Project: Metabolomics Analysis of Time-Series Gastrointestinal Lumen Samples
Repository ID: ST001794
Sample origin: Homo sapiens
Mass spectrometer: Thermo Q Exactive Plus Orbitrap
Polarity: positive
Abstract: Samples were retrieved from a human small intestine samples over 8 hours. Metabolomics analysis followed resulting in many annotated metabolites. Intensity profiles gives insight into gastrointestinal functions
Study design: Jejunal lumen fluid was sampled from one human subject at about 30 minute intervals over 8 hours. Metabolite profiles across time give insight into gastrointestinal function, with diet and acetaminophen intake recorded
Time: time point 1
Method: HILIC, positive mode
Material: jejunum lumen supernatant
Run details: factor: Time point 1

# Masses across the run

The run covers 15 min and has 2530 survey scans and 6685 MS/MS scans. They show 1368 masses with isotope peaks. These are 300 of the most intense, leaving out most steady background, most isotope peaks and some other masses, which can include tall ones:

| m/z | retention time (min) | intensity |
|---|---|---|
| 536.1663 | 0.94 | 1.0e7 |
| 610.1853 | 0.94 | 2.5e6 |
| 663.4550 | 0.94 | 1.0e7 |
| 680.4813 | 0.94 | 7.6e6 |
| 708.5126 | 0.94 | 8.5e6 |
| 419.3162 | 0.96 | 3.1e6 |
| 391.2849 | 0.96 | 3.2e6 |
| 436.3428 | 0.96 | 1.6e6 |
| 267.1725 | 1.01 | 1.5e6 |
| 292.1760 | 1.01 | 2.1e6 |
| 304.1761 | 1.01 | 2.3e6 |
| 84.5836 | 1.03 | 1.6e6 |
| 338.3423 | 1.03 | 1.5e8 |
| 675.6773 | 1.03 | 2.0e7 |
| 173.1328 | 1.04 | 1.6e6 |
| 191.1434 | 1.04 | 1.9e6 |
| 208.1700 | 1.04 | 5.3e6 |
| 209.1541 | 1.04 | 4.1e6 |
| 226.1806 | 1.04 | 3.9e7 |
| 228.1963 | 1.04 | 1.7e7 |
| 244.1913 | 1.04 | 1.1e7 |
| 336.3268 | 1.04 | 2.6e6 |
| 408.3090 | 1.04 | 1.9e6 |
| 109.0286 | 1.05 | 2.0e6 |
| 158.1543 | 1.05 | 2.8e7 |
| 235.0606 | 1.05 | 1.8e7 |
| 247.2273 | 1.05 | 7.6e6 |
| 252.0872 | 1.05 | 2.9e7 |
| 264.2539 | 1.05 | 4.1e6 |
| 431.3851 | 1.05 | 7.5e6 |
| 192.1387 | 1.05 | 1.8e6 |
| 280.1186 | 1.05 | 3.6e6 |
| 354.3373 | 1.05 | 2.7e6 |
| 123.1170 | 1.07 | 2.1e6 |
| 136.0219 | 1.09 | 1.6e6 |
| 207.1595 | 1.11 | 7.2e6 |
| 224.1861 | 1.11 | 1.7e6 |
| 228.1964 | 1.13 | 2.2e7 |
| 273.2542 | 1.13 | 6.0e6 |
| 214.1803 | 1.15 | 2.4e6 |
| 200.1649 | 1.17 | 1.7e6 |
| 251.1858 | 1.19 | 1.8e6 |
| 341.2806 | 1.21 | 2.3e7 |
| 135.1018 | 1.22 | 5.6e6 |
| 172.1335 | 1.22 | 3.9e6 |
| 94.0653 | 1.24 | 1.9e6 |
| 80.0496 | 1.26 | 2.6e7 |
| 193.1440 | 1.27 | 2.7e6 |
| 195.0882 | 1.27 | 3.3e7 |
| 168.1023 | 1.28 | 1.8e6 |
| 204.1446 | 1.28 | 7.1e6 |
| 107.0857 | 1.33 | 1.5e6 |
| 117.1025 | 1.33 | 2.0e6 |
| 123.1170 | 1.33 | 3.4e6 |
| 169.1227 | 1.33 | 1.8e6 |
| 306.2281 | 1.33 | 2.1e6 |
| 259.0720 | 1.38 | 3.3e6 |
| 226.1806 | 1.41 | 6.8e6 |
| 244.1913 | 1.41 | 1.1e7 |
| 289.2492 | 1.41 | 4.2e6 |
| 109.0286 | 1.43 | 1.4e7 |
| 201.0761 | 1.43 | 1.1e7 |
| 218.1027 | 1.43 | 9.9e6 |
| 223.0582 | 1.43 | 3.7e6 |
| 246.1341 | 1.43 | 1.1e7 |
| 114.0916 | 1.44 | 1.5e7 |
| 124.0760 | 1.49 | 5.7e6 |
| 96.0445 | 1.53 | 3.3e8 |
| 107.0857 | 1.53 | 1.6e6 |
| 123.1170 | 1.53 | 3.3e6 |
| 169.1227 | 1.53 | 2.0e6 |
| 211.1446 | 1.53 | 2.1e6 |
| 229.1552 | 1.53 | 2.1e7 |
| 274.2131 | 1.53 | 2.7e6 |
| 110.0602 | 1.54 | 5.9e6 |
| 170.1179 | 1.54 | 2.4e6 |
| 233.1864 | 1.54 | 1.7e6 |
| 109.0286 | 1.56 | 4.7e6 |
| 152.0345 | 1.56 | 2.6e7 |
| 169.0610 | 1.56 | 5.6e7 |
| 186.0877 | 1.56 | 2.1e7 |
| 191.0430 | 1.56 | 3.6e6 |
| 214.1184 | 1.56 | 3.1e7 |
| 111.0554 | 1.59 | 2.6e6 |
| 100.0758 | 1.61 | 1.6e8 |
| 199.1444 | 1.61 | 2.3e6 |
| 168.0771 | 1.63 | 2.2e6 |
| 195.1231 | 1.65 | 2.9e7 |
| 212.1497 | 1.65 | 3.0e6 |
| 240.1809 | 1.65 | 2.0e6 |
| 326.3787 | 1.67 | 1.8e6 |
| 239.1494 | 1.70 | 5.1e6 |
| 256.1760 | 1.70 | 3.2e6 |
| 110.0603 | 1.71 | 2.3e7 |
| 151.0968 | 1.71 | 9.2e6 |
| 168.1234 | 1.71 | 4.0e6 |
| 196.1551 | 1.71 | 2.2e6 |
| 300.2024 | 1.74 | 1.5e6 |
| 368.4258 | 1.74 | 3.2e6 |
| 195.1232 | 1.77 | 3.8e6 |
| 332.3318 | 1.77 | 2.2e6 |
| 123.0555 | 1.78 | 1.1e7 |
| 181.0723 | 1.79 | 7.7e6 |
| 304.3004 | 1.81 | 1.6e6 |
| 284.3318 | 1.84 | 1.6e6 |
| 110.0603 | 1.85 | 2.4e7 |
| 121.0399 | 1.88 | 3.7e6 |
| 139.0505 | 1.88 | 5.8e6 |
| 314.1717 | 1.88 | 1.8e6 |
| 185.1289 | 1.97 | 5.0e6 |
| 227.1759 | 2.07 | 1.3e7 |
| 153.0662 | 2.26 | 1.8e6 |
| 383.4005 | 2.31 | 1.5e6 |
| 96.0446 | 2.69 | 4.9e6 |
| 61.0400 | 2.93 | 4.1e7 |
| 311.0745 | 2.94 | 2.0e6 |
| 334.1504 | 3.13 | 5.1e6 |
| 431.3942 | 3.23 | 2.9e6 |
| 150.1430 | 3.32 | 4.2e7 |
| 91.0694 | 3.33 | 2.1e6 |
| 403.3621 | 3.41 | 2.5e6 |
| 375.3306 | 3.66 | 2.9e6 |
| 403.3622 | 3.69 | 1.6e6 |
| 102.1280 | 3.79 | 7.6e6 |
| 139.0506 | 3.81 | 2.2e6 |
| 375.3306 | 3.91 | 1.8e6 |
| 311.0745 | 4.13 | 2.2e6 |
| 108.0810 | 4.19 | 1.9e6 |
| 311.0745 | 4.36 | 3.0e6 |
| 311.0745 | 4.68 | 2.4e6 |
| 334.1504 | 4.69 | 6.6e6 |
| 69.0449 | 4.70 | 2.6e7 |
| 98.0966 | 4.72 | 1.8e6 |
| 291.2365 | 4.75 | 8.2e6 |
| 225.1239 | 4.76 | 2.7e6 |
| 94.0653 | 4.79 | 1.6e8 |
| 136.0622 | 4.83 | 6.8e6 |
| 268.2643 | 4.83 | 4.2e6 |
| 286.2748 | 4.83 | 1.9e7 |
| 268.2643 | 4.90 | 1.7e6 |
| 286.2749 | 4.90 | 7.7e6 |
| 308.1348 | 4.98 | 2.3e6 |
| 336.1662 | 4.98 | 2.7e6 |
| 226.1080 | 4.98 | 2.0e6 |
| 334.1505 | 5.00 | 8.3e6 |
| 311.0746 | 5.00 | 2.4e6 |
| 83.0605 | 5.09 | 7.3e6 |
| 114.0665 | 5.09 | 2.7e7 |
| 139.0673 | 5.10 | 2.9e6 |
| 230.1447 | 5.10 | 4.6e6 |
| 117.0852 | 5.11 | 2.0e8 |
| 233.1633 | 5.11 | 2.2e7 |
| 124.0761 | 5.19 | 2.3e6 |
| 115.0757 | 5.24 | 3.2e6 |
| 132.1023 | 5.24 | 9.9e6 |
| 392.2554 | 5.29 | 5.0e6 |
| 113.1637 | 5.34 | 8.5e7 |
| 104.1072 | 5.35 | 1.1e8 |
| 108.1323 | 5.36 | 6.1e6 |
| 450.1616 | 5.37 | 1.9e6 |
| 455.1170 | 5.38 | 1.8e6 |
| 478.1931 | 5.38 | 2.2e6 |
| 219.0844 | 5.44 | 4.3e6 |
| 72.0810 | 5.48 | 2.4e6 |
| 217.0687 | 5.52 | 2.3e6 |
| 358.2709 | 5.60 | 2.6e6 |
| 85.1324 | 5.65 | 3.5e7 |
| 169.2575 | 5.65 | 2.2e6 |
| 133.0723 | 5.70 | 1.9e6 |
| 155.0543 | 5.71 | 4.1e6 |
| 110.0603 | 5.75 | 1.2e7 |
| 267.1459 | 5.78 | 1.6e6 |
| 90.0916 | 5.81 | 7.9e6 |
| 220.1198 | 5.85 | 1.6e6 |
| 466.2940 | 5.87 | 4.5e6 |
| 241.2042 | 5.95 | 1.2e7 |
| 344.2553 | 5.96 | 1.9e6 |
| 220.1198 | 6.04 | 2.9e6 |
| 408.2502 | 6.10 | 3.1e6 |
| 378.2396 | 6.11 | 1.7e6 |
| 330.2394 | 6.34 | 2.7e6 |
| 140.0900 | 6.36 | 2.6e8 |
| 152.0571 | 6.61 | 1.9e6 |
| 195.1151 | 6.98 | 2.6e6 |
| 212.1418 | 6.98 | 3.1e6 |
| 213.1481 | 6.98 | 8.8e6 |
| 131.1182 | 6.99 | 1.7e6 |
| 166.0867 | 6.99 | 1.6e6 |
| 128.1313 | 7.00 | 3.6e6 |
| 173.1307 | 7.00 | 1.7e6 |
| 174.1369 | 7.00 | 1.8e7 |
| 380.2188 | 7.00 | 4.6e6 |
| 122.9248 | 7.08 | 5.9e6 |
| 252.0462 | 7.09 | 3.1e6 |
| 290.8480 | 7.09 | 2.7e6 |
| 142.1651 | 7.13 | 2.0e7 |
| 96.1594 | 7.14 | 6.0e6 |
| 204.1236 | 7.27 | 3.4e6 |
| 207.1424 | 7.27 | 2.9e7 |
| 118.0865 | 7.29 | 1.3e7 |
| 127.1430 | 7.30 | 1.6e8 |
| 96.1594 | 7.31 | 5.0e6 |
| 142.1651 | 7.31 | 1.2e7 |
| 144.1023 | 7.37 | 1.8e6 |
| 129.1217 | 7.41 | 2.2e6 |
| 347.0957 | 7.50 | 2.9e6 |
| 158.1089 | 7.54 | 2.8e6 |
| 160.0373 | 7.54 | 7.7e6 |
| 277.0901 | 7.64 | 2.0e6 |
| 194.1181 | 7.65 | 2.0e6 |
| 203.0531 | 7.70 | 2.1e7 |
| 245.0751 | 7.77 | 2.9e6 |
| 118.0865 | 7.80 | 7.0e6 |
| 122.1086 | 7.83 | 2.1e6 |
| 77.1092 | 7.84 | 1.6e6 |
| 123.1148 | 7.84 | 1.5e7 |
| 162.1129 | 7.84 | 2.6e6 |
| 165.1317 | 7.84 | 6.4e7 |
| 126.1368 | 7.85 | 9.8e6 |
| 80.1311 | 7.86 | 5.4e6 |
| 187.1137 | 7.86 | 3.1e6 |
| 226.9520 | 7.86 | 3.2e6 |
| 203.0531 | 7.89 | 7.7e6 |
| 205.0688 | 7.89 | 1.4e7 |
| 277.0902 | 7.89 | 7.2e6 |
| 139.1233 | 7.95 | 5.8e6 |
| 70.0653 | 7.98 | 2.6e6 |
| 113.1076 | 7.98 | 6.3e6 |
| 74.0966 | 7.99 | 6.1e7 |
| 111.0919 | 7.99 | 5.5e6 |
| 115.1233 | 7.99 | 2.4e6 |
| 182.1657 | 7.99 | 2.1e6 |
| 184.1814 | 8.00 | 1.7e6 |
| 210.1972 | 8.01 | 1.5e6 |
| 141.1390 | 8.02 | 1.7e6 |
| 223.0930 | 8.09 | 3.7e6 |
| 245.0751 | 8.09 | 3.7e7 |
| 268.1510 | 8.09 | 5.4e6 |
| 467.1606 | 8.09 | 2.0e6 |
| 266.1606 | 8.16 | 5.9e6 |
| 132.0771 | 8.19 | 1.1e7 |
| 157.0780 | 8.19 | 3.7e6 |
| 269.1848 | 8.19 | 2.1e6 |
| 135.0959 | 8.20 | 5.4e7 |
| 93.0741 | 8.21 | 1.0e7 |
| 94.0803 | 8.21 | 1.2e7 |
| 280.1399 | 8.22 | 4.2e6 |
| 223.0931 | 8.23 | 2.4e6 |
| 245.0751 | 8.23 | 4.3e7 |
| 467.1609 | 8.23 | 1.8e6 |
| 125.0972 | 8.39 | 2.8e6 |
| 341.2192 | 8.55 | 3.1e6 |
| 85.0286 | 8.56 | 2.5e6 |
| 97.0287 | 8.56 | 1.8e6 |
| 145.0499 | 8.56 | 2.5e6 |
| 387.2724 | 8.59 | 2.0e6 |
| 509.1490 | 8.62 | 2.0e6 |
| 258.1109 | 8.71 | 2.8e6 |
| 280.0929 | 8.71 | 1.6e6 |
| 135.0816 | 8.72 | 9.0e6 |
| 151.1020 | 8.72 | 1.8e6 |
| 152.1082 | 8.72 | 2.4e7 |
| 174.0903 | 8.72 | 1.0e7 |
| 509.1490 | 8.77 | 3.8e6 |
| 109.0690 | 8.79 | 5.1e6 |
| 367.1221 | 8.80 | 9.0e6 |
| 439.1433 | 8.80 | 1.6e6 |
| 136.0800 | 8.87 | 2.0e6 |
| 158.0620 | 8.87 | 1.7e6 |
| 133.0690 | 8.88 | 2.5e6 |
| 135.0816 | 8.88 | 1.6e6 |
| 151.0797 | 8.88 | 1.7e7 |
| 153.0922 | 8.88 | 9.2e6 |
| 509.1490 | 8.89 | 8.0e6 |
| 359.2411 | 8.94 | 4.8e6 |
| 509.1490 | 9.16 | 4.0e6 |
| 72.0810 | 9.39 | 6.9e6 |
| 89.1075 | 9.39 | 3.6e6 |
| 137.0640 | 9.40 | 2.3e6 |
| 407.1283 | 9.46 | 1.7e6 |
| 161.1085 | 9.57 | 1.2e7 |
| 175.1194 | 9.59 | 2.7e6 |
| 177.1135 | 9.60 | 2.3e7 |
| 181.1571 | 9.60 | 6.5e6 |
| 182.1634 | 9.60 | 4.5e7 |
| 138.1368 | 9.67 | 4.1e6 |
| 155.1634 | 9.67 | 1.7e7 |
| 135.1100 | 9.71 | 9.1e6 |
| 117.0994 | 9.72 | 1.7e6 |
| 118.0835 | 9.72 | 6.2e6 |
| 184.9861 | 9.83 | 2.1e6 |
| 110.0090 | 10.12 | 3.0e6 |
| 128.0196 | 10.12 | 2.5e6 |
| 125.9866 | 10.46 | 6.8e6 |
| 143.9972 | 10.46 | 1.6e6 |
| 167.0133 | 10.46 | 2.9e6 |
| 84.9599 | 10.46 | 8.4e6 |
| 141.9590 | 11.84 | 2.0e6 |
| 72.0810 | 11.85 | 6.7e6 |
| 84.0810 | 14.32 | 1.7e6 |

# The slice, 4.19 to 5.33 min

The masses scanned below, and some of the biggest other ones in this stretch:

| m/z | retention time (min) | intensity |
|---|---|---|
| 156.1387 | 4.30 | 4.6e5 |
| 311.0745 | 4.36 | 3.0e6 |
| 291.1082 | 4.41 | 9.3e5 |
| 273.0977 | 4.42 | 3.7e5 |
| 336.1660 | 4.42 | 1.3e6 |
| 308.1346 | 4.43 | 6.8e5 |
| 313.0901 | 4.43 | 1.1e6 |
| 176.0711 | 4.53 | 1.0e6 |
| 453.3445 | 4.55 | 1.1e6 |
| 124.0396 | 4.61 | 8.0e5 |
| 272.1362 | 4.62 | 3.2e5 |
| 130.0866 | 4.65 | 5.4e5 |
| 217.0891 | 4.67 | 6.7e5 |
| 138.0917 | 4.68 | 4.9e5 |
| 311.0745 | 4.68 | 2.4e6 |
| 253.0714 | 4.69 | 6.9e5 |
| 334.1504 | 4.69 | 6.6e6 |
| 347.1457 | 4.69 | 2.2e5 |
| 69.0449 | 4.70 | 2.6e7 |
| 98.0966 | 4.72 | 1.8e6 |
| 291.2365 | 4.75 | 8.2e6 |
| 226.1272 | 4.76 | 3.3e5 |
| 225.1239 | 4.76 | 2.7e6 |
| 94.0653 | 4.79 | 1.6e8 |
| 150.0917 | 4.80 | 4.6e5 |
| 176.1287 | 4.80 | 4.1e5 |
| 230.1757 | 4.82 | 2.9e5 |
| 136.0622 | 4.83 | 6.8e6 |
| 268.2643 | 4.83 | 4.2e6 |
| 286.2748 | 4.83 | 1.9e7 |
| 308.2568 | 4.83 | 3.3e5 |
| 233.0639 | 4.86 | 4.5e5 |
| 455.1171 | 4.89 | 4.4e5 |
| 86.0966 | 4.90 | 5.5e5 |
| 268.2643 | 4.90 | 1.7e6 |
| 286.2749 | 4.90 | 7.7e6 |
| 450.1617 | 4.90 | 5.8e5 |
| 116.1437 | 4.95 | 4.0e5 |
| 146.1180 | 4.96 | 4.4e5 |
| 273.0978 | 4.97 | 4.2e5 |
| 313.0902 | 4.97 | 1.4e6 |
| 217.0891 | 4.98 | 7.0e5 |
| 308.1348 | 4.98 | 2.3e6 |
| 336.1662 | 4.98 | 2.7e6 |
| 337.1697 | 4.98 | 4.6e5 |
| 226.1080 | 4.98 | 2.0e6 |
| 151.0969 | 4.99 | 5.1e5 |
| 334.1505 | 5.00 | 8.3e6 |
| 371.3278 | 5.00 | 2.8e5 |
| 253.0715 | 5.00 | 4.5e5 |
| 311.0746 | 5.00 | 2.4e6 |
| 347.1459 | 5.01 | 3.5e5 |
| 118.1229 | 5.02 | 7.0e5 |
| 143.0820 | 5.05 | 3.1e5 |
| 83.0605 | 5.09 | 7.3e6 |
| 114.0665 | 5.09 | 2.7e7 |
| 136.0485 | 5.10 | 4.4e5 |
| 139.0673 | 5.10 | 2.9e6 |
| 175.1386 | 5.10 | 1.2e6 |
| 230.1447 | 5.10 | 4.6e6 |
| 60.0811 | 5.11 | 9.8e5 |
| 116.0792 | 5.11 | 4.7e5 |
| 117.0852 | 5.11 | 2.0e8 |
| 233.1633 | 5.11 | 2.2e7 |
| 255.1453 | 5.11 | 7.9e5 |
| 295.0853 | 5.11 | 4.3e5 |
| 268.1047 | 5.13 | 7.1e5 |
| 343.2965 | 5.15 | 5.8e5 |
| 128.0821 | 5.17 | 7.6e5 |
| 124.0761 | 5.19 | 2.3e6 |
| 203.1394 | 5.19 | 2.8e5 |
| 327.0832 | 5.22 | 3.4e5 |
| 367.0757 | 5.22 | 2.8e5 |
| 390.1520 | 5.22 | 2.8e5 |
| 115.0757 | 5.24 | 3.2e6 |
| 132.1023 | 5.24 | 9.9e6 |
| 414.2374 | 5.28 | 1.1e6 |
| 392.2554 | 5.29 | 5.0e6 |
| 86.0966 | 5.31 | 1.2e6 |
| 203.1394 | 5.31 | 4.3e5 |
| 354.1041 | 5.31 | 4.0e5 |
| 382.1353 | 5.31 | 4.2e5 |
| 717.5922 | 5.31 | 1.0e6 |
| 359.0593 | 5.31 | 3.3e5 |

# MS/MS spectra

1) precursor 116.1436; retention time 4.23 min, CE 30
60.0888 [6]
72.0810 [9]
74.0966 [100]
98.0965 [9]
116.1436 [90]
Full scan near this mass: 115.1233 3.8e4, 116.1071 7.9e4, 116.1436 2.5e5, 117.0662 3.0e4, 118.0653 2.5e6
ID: Ion C7H18N+, likely [M+H]+ of C7H17N; structure open.
Peaks: 116.1436 C7H18N+ precursor; 74.0966 C4H12N+ (C3H6 lost); 72.0810 C4H10N+ (C3H8 lost)
Possible structures for C7H17N [M+H]+ (probability): N-methyl-N-propylpropan-1-amine, CCCN(C)CCC: 7%; CCCN(CC)CC: 4%; none of these: 89%

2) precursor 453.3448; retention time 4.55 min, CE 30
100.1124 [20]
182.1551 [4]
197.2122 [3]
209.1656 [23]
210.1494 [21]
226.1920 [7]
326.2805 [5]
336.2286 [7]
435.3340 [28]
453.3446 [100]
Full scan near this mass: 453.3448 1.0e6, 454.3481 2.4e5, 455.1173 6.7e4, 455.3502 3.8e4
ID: Composition C24H45N4O4+; not identified further. Class: Lactams.
Peaks: 453.3446 C24H45N4O4+ precursor; 435.3340 C24H43N4O3+ (H2O lost); 336.2286 C18H30N3O3+; 326.2805 C18H36N3O2+; 226.1920 C12H24N3O+; 210.1494 C12H20NO2+; 209.1656 C12H21N2O+; 182.1551 C11H20NO+; 100.1124 C6H14N+

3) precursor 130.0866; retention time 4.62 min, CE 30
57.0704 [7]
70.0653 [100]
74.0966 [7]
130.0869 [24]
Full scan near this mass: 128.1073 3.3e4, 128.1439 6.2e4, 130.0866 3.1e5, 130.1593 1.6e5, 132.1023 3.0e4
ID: Ion C6H12NO2+, likely [M+H]+ of C6H11NO2; structure open.
Peaks: 130.0869 C6H12NO2+ precursor; 74.0966 C4H12N+ (C2O2 lost); 70.0653 C4H8N+ (C2H4O2 lost); 57.0704 C4H9+ (C2H3NO2 lost)
Possible structures for C6H11NO2 [M+H]+ (probability): O=C(O)CC1CCCN1: 5%; Methyl D-prolinate, COC(=O)C1CCCN1: 5%; none of these: 90%

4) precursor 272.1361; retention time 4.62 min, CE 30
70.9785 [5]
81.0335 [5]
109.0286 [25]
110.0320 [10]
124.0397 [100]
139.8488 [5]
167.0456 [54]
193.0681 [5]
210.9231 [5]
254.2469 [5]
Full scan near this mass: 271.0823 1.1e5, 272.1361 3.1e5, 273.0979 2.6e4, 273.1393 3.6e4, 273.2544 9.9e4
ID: Small ions: 124.0397 C6H6NO2+, 109.0286 C6H5O2+, 81.0335 C5H5O+.

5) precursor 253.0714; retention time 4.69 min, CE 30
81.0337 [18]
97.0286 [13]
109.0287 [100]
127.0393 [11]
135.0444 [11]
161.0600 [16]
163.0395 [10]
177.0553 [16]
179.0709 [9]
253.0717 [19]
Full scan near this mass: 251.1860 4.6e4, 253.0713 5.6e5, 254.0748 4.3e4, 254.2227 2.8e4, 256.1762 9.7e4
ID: Composition C12H13O6+; not identified further.
Peaks: 253.0717 C12H13O6+ precursor; 179.0709 C10H11O3+ (C2H2O3 lost); 177.0553 C10H9O3+ (C2H4O3 lost); 163.0395 C9H7O3+ (C3H6O3 lost); 161.0600 C10H9O2+ (C2H4O4 lost); 135.0444 C8H7O2+; 127.0393 C6H7O3+; 109.0287 C6H5O2+; 97.0286 C5H5O2+; 81.0337 C5H5O+

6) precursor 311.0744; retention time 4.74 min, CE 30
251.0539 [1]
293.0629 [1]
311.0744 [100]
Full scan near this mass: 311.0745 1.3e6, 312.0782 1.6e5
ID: Composition C12H16NaO8+; not identified further.
Peaks: 311.0744 C12H16NaO8+ precursor; 293.0629 C12H14NaO7+ (H2O lost); 251.0539 C10H12NaO6+ (C2H4O2 lost)

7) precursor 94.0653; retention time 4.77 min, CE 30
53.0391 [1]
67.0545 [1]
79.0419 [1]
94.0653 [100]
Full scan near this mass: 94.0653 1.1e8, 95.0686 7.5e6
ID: Composition C6H8N+; not identified further. Class: Pyridines and derivatives.
Peaks: 94.0653 C6H8N+ precursor; 79.0419 C5H5N+•; 67.0545 C5H7+ (HCN lost); 53.0391 C4H5+ (C2H3N lost)

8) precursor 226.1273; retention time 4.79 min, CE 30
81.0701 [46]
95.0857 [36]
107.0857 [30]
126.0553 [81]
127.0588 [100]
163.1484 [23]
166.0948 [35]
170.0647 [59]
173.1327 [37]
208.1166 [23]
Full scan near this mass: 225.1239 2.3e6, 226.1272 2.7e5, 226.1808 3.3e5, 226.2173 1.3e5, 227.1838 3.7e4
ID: Ion C11H17N2O3+, likely [M+H]+ of C11H16N2O3; structure open. What was isolated is the M+1 isotope of that ion. The spectrum may be mixed.

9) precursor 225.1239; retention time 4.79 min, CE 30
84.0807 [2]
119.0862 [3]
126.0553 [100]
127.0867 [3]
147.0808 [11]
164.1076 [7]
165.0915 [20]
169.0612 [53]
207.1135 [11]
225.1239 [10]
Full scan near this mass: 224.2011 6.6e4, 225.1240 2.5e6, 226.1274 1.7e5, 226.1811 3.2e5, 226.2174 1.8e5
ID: Ion C11H17N2O3+, likely [M+H]+ of C11H16N2O3; structure open.
Peaks: 225.1239 C11H17N2O3+ precursor; 207.1135 C11H15N2O2+ (H2O lost); 169.0612 C7H9N2O3+ (C4H8 lost); 165.0915 C10H13O2+ (CH4N2O lost); 164.1076 C10H14NO+ (CH3NO2 lost); 147.0808 C10H11O+ (CH6N2O2 lost); 126.0553 C6H8NO2+ (C5H9NO lost)

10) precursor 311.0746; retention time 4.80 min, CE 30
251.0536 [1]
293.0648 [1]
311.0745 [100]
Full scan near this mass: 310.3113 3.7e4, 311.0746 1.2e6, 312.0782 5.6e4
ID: Composition C12H16NaO8+; not identified further.
Peaks: 311.0745 C12H16NaO8+ precursor; 293.0648 C12H14NaO7+ (H2O lost); 251.0536 C10H12NaO6+ (C2H4O2 lost)

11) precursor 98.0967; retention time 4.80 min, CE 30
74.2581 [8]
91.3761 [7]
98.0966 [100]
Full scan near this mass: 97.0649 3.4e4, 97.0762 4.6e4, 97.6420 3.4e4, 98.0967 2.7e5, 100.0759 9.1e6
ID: Composition C6H12N+; not identified further. A better scan would help confirm this.

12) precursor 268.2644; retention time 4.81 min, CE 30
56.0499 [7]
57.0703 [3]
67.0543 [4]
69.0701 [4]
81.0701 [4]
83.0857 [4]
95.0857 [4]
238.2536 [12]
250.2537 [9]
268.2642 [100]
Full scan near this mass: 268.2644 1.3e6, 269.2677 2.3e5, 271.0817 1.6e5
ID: Composition C17H34NO+; not identified further.
Peaks: 268.2642 C17H34NO+ precursor; 250.2537 C17H32N+ (H2O lost); 238.2536 C16H32N+ (CH2O lost); 95.0857 C7H11+; 83.0857 C6H11+; 81.0701 C6H9+; 69.0701 C5H9+; 67.0543 C5H7+; 57.0703 C4H9+; 56.0499 C3H6N+

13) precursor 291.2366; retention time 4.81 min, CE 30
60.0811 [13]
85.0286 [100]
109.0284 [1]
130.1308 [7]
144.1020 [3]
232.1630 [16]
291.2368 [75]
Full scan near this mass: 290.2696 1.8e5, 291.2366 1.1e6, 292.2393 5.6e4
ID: Neutral losses: C3H9N to 232.1630. Small ions: 85.0286 C4H5O2+, 60.0811 C3H10N+. Possible markers: 85.0286 (the acylcarnitine marker).

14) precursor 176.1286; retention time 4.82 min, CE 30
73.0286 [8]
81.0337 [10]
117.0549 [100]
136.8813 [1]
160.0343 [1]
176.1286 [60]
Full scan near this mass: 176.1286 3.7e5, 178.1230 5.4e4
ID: Composition C8H18NO3+; not identified further.
Peaks: 176.1286 C8H18NO3+ precursor; 117.0549 C5H9O3+ (C3H9N lost); 81.0337 C5H5O+; 73.0286 C3H5O2+

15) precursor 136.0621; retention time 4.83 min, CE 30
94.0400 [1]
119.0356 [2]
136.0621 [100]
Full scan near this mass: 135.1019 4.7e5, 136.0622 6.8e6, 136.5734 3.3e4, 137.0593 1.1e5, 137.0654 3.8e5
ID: Composition C5H6N5+; not identified further.
Peaks: 136.0621 C5H6N5+ precursor; 119.0356 C5H3N4+ (NH3 lost); 94.0400 C4H4N3+ (CH2N2 lost)

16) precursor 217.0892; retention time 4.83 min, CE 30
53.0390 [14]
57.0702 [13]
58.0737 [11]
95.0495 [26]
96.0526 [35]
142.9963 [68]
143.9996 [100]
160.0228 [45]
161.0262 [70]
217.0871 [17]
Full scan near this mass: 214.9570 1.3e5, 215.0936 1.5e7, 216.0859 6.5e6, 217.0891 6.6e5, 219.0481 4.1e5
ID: Likely magnesium adduct ion: MgC4H16N3O4Na+.

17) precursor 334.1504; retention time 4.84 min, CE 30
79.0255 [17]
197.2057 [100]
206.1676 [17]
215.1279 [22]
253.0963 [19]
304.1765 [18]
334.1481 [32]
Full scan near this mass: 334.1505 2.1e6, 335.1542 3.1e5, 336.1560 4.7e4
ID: Tentative composition C14H24NO8+. A better scan would help confirm this. Much of the strong signal is not assigned to this ion.

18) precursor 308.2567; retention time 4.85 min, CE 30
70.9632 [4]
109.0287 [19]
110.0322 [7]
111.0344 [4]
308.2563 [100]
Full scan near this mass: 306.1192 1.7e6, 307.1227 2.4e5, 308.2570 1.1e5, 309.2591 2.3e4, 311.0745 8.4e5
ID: Composition C17H35NNaO2+; not identified further. This ion alone may not settle the call.

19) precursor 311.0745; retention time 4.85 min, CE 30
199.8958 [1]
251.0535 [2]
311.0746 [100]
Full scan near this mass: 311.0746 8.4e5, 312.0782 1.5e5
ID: Tentative composition C12H16NaO8+. A better scan would help confirm this.
Peaks: 311.0746 C12H16NaO8+ precursor; 251.0535 C10H12NaO6+ (C2H4O2 lost)

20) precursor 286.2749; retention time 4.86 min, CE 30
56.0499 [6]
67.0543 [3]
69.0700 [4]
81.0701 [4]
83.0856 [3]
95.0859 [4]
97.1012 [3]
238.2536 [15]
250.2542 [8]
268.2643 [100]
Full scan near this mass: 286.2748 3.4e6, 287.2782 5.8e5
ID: Ion C17H36NO2+, likely [M+H]+ of C17H35NO2; structure open.
Peaks: 268.2643 C17H34NO+ (H2O lost); 250.2542 C17H32N+ (2 H2O lost); 238.2536 C16H32N+ (CH4O2 lost); 95.0859 C7H11+; 69.0700 C5H9+; 56.0499 C3H6N+

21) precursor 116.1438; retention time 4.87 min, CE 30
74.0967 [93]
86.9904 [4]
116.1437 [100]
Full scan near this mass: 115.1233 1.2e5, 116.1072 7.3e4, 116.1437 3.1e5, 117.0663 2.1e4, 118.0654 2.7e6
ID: Ion C7H18N+, likely [M+H]+ of C7H17N; structure open. A better scan would help confirm this.
Peaks: 116.1437 C7H18N+ precursor; 74.0967 C4H12N+ (C3H6 lost)
Possible structures for C7H17N [M+H]+ (probability): Tuaminoheptane, CCCCCC(C)N: 29%; CCCN(CC)CC: 19%; N-methyl-N-propan-2-ylpropan-1-amine, CCCN(C)C(C)C: 4%; none of these: 48%

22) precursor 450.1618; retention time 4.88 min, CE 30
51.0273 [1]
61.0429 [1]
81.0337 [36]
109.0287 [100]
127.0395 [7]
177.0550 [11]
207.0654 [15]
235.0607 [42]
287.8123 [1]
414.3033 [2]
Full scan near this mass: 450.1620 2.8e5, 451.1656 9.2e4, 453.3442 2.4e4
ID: Ion C18H28NO12+, likely [M+NH4]+ of C18H24O12; structure open.
Peaks: 235.0607 C12H11O5+; 207.0654 C11H11O4+; 177.0550 C10H9O3+; 127.0395 C6H7O3+; 109.0287 C6H5O2+; 81.0337 C5H5O+

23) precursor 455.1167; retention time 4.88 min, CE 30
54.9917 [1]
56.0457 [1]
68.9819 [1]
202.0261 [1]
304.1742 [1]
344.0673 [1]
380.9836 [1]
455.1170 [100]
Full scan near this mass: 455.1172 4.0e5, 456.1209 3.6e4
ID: Composition C18H24NaO12+; not identified further. This ion alone may not settle the call.

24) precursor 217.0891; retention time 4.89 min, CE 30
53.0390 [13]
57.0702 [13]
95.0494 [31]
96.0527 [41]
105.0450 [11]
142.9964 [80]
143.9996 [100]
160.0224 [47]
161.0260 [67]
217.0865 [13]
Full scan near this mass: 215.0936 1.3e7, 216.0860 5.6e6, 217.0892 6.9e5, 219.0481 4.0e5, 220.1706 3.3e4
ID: Likely magnesium adduct ion: MgC4H16N3O4Na+.

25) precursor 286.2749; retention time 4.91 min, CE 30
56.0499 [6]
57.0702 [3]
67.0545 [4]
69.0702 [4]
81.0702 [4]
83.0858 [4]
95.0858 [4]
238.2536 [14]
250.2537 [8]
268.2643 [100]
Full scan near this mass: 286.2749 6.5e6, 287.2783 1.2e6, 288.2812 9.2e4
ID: Ion C17H36NO2+, likely [M+H]+ of C17H35NO2; structure open.
Peaks: 268.2643 C17H34NO+ (H2O lost); 250.2537 C17H32N+ (2 H2O lost); 238.2536 C16H32N+ (CH4O2 lost); 95.0858 C7H11+; 69.0702 C5H9+; 67.0545 C5H7+; 56.0499 C3H6N+

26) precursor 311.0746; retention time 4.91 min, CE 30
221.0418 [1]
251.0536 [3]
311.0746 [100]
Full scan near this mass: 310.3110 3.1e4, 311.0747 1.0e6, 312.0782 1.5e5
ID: Tentative composition C12H16NaO8+.
Peaks: 311.0746 C12H16NaO8+ precursor; 251.0536 C10H12NaO6+ (C2H4O2 lost); 221.0418 C9H10NaO5+ (C3H6O3 lost)

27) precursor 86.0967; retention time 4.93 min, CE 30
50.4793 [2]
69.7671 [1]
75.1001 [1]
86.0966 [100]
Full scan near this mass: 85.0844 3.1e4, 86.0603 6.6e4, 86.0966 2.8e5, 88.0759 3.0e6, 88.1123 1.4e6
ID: Tentative composition C5H12N+. Possibly formed in the source.

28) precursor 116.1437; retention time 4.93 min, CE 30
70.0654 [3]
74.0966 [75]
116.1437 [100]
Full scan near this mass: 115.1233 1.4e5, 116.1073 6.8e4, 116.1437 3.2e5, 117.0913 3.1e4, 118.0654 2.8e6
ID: Ion C7H18N+, likely [M+H]+ of C7H17N; structure open. A better scan would help confirm this.
Peaks: 116.1437 C7H18N+ precursor; 74.0966 C4H12N+ (C3H6 lost)

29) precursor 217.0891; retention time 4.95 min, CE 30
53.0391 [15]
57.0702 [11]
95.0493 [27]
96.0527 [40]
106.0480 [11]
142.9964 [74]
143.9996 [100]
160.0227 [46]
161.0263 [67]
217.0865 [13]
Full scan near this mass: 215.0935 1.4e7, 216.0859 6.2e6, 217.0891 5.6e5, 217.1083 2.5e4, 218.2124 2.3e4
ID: Likely magnesium adduct ion: MgC4H16N3O4Na+.

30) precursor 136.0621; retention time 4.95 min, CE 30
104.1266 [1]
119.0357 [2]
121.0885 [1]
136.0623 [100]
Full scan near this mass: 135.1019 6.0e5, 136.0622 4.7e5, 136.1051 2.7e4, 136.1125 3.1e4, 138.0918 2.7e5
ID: Composition C5H6N5+; not identified further.

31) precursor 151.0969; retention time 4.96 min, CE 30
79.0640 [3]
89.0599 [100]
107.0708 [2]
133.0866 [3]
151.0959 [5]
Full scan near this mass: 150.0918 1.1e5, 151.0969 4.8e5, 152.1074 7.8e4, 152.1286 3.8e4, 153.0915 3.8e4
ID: [M+H]+ of C6H14O4, probably Triethylene glycol, OCCOCCOCCO.
Peaks: 151.0959 C6H15O4+ precursor; 89.0599 C4H9O2+ (C2H6O2 lost)
Possible structures for C6H14O4 [M+H]+ (probability): Triethylene glycol, OCCOCCOCCO: 81%; none of these: 19%

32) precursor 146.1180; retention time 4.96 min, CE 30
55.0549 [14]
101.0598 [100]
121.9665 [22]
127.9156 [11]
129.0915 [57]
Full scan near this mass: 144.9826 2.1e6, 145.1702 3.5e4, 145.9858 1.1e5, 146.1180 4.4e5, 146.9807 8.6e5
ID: Composition C7H16NO2+; not identified further.
Peaks: 129.0915 C7H13O2+ (NH3 lost); 101.0598 C5H9O2+ (C2H7N lost); 55.0549 C4H7+ (C3H9NO2 lost)

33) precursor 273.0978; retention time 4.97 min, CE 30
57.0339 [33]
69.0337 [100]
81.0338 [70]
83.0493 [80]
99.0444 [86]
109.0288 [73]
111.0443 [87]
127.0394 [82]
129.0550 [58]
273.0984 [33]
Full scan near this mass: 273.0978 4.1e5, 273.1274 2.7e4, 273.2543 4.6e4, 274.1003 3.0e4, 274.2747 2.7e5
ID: Composition C12H17O7+; not identified further.
Peaks: 273.0984 C12H17O7+ precursor; 129.0550 C6H9O3+; 127.0394 C6H7O3+; 111.0443 C6H7O2+; 109.0288 C6H5O2+; 99.0444 C5H7O2+; 83.0493 C5H7O+; 81.0338 C5H5O+; 69.0337 C4H5O+; 57.0339 C3H5O+

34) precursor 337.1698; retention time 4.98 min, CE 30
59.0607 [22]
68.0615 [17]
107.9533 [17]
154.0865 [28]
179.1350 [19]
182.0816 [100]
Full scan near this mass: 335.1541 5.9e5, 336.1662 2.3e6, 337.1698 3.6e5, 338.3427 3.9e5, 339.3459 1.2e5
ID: Small ions: 154.0865 C8H12NO2+, 59.0607 C2H7N2+.

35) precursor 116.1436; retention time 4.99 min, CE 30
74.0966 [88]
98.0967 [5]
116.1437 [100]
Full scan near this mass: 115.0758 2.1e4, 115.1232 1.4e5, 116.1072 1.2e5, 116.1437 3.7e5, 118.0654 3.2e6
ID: Ion C7H18N+, likely [M+H]+ of C7H17N; structure open. A better scan would help confirm this.
Peaks: 116.1437 C7H18N+ precursor; 74.0966 C4H12N+ (C3H6 lost)
Possible structures for C7H17N [M+H]+ (probability): CCCN(CC)CC: 34%; N-methyl-N-propylpropan-1-amine, CCCN(C)CCC: 14%; N-methyl-N-propan-2-ylpropan-1-amine, CCCN(C)C(C)C: 5%; none of these: 47%

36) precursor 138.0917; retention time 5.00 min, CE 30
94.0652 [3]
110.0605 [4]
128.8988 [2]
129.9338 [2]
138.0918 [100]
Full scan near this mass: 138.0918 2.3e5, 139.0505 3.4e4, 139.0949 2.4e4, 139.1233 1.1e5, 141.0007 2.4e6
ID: Ion C8H12NO+, likely [M+H]+ of C8H11NO; structure open.
Peaks: 138.0918 C8H12NO+ precursor; 110.0605 C6H8NO+ (C2H4 lost); 94.0652 C6H8N+ (C2H4O lost)

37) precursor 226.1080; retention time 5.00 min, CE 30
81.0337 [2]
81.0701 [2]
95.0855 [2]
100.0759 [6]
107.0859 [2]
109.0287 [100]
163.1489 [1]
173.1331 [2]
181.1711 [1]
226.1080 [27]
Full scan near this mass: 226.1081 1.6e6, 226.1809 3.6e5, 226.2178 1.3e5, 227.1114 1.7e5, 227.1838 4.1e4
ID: Composition C11H16NO4+; not identified further.
Peaks: 226.1080 C11H16NO4+ precursor; 109.0287 C6H5O2+; 100.0759 C5H10NO+

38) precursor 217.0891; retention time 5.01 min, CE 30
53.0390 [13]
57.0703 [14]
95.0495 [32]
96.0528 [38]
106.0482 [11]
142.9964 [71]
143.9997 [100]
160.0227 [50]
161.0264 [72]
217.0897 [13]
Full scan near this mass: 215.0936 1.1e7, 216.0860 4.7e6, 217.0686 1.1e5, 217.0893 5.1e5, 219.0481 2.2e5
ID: Likely magnesium adduct ion: MgC4H16N3O4Na+.

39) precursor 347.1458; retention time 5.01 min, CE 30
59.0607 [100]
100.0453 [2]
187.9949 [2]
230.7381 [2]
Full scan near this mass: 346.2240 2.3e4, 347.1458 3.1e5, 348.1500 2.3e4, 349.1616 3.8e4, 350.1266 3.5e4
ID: Composition C14H23N2O8+; not identified further. This ion alone may not settle the call.
Peaks: 59.0607 C2H7N2+

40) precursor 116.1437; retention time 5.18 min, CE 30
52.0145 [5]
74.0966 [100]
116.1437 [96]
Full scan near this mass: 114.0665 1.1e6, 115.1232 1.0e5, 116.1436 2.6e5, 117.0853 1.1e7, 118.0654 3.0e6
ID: Ion C7H18N+, likely [M+H]+ of C7H17N; structure open. Class: Organonitrogen compounds. A better scan would help confirm this.
Peaks: 116.1437 C7H18N+ precursor; 74.0966 C4H12N+ (C3H6 lost)
Possible structures for C7H17N [M+H]+ (probability): CCCN(CC)CC: 25%; N-methyl-N-propan-2-ylpropan-2-amine, CC(C)N(C)C(C)C: 4%; N-methyl-N-propan-2-ylpropan-1-amine, CCCN(C)C(C)C: 4%; none of these: 67%

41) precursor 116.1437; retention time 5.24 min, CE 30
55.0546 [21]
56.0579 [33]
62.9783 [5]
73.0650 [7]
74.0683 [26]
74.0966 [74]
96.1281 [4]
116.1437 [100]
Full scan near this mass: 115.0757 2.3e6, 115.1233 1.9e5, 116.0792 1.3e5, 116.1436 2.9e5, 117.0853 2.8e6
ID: Ion C7H18N+, likely [M+H]+ of C7H17N; structure open.
Peaks: 116.1437 C7H18N+ precursor; 74.0966 C4H12N+ (C3H6 lost); 55.0546 C4H7+
Possible structures for C7H17N [M+H]+ (probability): CCCN(CC)CC: 27%; N-methyl-N-propan-2-ylpropan-1-amine, CCCN(C)C(C)C: 5%; 2,4-dimethylpentan-3-amine, CC(C)C(N)C(C)C: 5%; none of these: 63%

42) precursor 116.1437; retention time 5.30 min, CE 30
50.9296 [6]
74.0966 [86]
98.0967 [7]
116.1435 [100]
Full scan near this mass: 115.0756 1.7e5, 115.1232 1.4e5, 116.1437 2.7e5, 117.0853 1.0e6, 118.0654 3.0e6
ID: Ion C7H18N+, likely [M+H]+ of C7H17N; structure open.
Peaks: 116.1435 C7H18N+ precursor; 74.0966 C4H12N+ (C3H6 lost)
Possible structures for C7H17N [M+H]+ (probability): CCCN(CC)CC: 28%; N-methyl-N-propan-2-ylpropan-1-amine, CCCN(C)C(C)C: 6%; N-methyl-N-propan-2-ylpropan-2-amine, CC(C)N(C)C(C)C: 5%; none of these: 61%

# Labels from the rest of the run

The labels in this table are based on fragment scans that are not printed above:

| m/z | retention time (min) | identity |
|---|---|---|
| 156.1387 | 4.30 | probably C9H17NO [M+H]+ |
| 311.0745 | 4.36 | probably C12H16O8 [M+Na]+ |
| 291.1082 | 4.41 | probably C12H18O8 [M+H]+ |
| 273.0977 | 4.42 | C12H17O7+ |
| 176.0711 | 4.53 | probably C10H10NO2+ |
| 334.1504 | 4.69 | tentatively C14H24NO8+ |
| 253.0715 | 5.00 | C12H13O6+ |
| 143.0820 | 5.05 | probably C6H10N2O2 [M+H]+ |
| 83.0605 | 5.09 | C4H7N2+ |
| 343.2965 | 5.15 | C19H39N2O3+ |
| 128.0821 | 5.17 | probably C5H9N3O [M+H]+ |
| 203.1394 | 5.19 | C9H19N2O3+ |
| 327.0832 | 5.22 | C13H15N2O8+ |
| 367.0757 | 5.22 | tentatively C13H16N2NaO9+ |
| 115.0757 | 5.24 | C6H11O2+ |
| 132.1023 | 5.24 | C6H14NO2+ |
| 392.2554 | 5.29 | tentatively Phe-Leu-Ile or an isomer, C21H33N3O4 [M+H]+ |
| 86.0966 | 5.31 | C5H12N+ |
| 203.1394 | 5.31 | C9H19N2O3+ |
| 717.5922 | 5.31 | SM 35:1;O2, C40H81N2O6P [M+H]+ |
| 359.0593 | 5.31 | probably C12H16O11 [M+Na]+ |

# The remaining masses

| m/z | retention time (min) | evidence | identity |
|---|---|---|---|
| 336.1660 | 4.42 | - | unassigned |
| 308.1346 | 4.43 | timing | probably [M+NH4]+ of the molecule that gives 291.1082 (C12H18O8) |
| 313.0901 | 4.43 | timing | probably [M+Na]+ of the molecule that gives 291.1082 (C12H18O8) |
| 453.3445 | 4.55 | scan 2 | C24H45N4O4+ |
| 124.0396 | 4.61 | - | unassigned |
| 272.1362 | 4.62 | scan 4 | unassigned |
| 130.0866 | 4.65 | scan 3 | probably C6H11NO2 [M+H]+ |
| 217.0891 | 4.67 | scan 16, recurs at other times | probably a magnesium adduct ion (perhaps background, or a peak's tail) |
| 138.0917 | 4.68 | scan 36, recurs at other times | probably C8H11NO [M+H]+ (perhaps background, or a peak's tail) |
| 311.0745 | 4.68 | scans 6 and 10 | C12H16NaO8+ |
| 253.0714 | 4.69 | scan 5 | C12H13O6+ |
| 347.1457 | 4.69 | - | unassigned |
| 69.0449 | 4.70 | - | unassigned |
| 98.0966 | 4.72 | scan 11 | probably C6H12N+ |
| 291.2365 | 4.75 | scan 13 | unassigned |
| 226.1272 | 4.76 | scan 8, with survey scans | probably an isotope peak of 225.1239 |
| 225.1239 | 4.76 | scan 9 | probably C11H16N2O3 [M+H]+ |
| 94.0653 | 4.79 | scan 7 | C6H8N+ |
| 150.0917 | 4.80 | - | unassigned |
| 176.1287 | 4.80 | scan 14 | C8H18NO3+ |
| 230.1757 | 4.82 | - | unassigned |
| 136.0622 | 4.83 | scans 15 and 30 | C5H6N5+ |
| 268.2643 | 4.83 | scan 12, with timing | probably [M+H-H2O]+ of the molecule that gives 286.2748 (C17H35NO2) |
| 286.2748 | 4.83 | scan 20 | probably C17H35NO2 [M+H]+ |
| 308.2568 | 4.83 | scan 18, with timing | probably [M+Na]+ of the molecule that gives 286.2748 (C17H35NO2) |
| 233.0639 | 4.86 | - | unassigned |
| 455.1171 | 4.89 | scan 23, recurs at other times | probably C18H24NaO12+ (perhaps background, or a peak's tail) |
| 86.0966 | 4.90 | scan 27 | tentatively C5H12N+ |
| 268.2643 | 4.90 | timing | probably [M+H-H2O]+ of the molecule that gives 286.2749 (C17H35NO2) |
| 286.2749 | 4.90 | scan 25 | probably C17H35NO2 [M+H]+ |
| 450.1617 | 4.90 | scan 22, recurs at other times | probably C18H24O12 [M+NH4]+ (perhaps background, or a peak's tail) |
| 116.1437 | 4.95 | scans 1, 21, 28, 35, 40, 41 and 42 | probably C7H17N [M+H]+ |
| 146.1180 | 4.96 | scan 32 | C7H16NO2+ |
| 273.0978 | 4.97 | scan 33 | C12H17O7+ |
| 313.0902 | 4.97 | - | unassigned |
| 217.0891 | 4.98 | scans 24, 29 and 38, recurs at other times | probably a magnesium adduct ion (perhaps background, or a peak's tail) |
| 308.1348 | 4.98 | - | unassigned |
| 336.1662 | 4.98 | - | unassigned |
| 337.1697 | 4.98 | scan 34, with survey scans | probably an isotope peak of 336.1662 |
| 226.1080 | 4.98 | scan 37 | C11H16NO4+ |
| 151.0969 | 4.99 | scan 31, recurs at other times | likely Triethylene glycol, C6H14O4 [M+H]+, usually a lab contaminant (perhaps background, or a peak's tail) |
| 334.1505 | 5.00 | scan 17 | tentatively C14H24NO8+ (the spectrum may be mixed) |
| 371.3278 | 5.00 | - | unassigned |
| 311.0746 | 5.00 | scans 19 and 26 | tentatively C12H16NaO8+ |
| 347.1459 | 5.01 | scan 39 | probably C14H23N2O8+ |
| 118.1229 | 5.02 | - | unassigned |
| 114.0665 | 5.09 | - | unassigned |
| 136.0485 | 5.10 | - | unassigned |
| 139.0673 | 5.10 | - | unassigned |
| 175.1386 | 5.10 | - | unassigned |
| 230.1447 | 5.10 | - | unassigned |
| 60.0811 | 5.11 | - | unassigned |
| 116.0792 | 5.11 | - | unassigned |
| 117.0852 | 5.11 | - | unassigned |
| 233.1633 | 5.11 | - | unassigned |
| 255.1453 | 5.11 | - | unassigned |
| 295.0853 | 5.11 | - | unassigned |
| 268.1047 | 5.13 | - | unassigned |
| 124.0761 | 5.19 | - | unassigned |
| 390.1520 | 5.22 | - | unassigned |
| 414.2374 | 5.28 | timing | probably [M+Na]+ of the molecule that gives 392.2554 (tentatively Phe-Leu-Ile or an isomer) |
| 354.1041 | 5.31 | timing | probably [M+NH4]+ of the molecule that gives 359.0593 (C12H16O11) |
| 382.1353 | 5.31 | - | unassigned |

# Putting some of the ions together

- At 4.41 min, 3 masses probably come from one molecule, C12H18O8: 291.1082 [M+H]+, 313.0901 [M+Na]+ and 308.1346 [M+NH4]+.
- At 4.83 min, 3 masses probably come from one molecule, C17H35NO2: 286.2748 [M+H]+, 308.2568 [M+Na]+ and 268.2643 [M+H-H2O]+.
- At 4.90 min, 2 masses probably come from one molecule, C17H35NO2: 286.2749 [M+H]+ and 268.2643 [M+H-H2O]+.
- At 5.29 min, 2 masses probably come from one molecule, tentatively Phe-Leu-Ile or an isomer (C21H33N3O4): 392.2554 [M+H]+ and 414.2374 [M+Na]+.
- At 5.31 min, 2 masses probably come from one molecule, C12H16O11: 359.0593 [M+Na]+ and 354.1041 [M+NH4]+.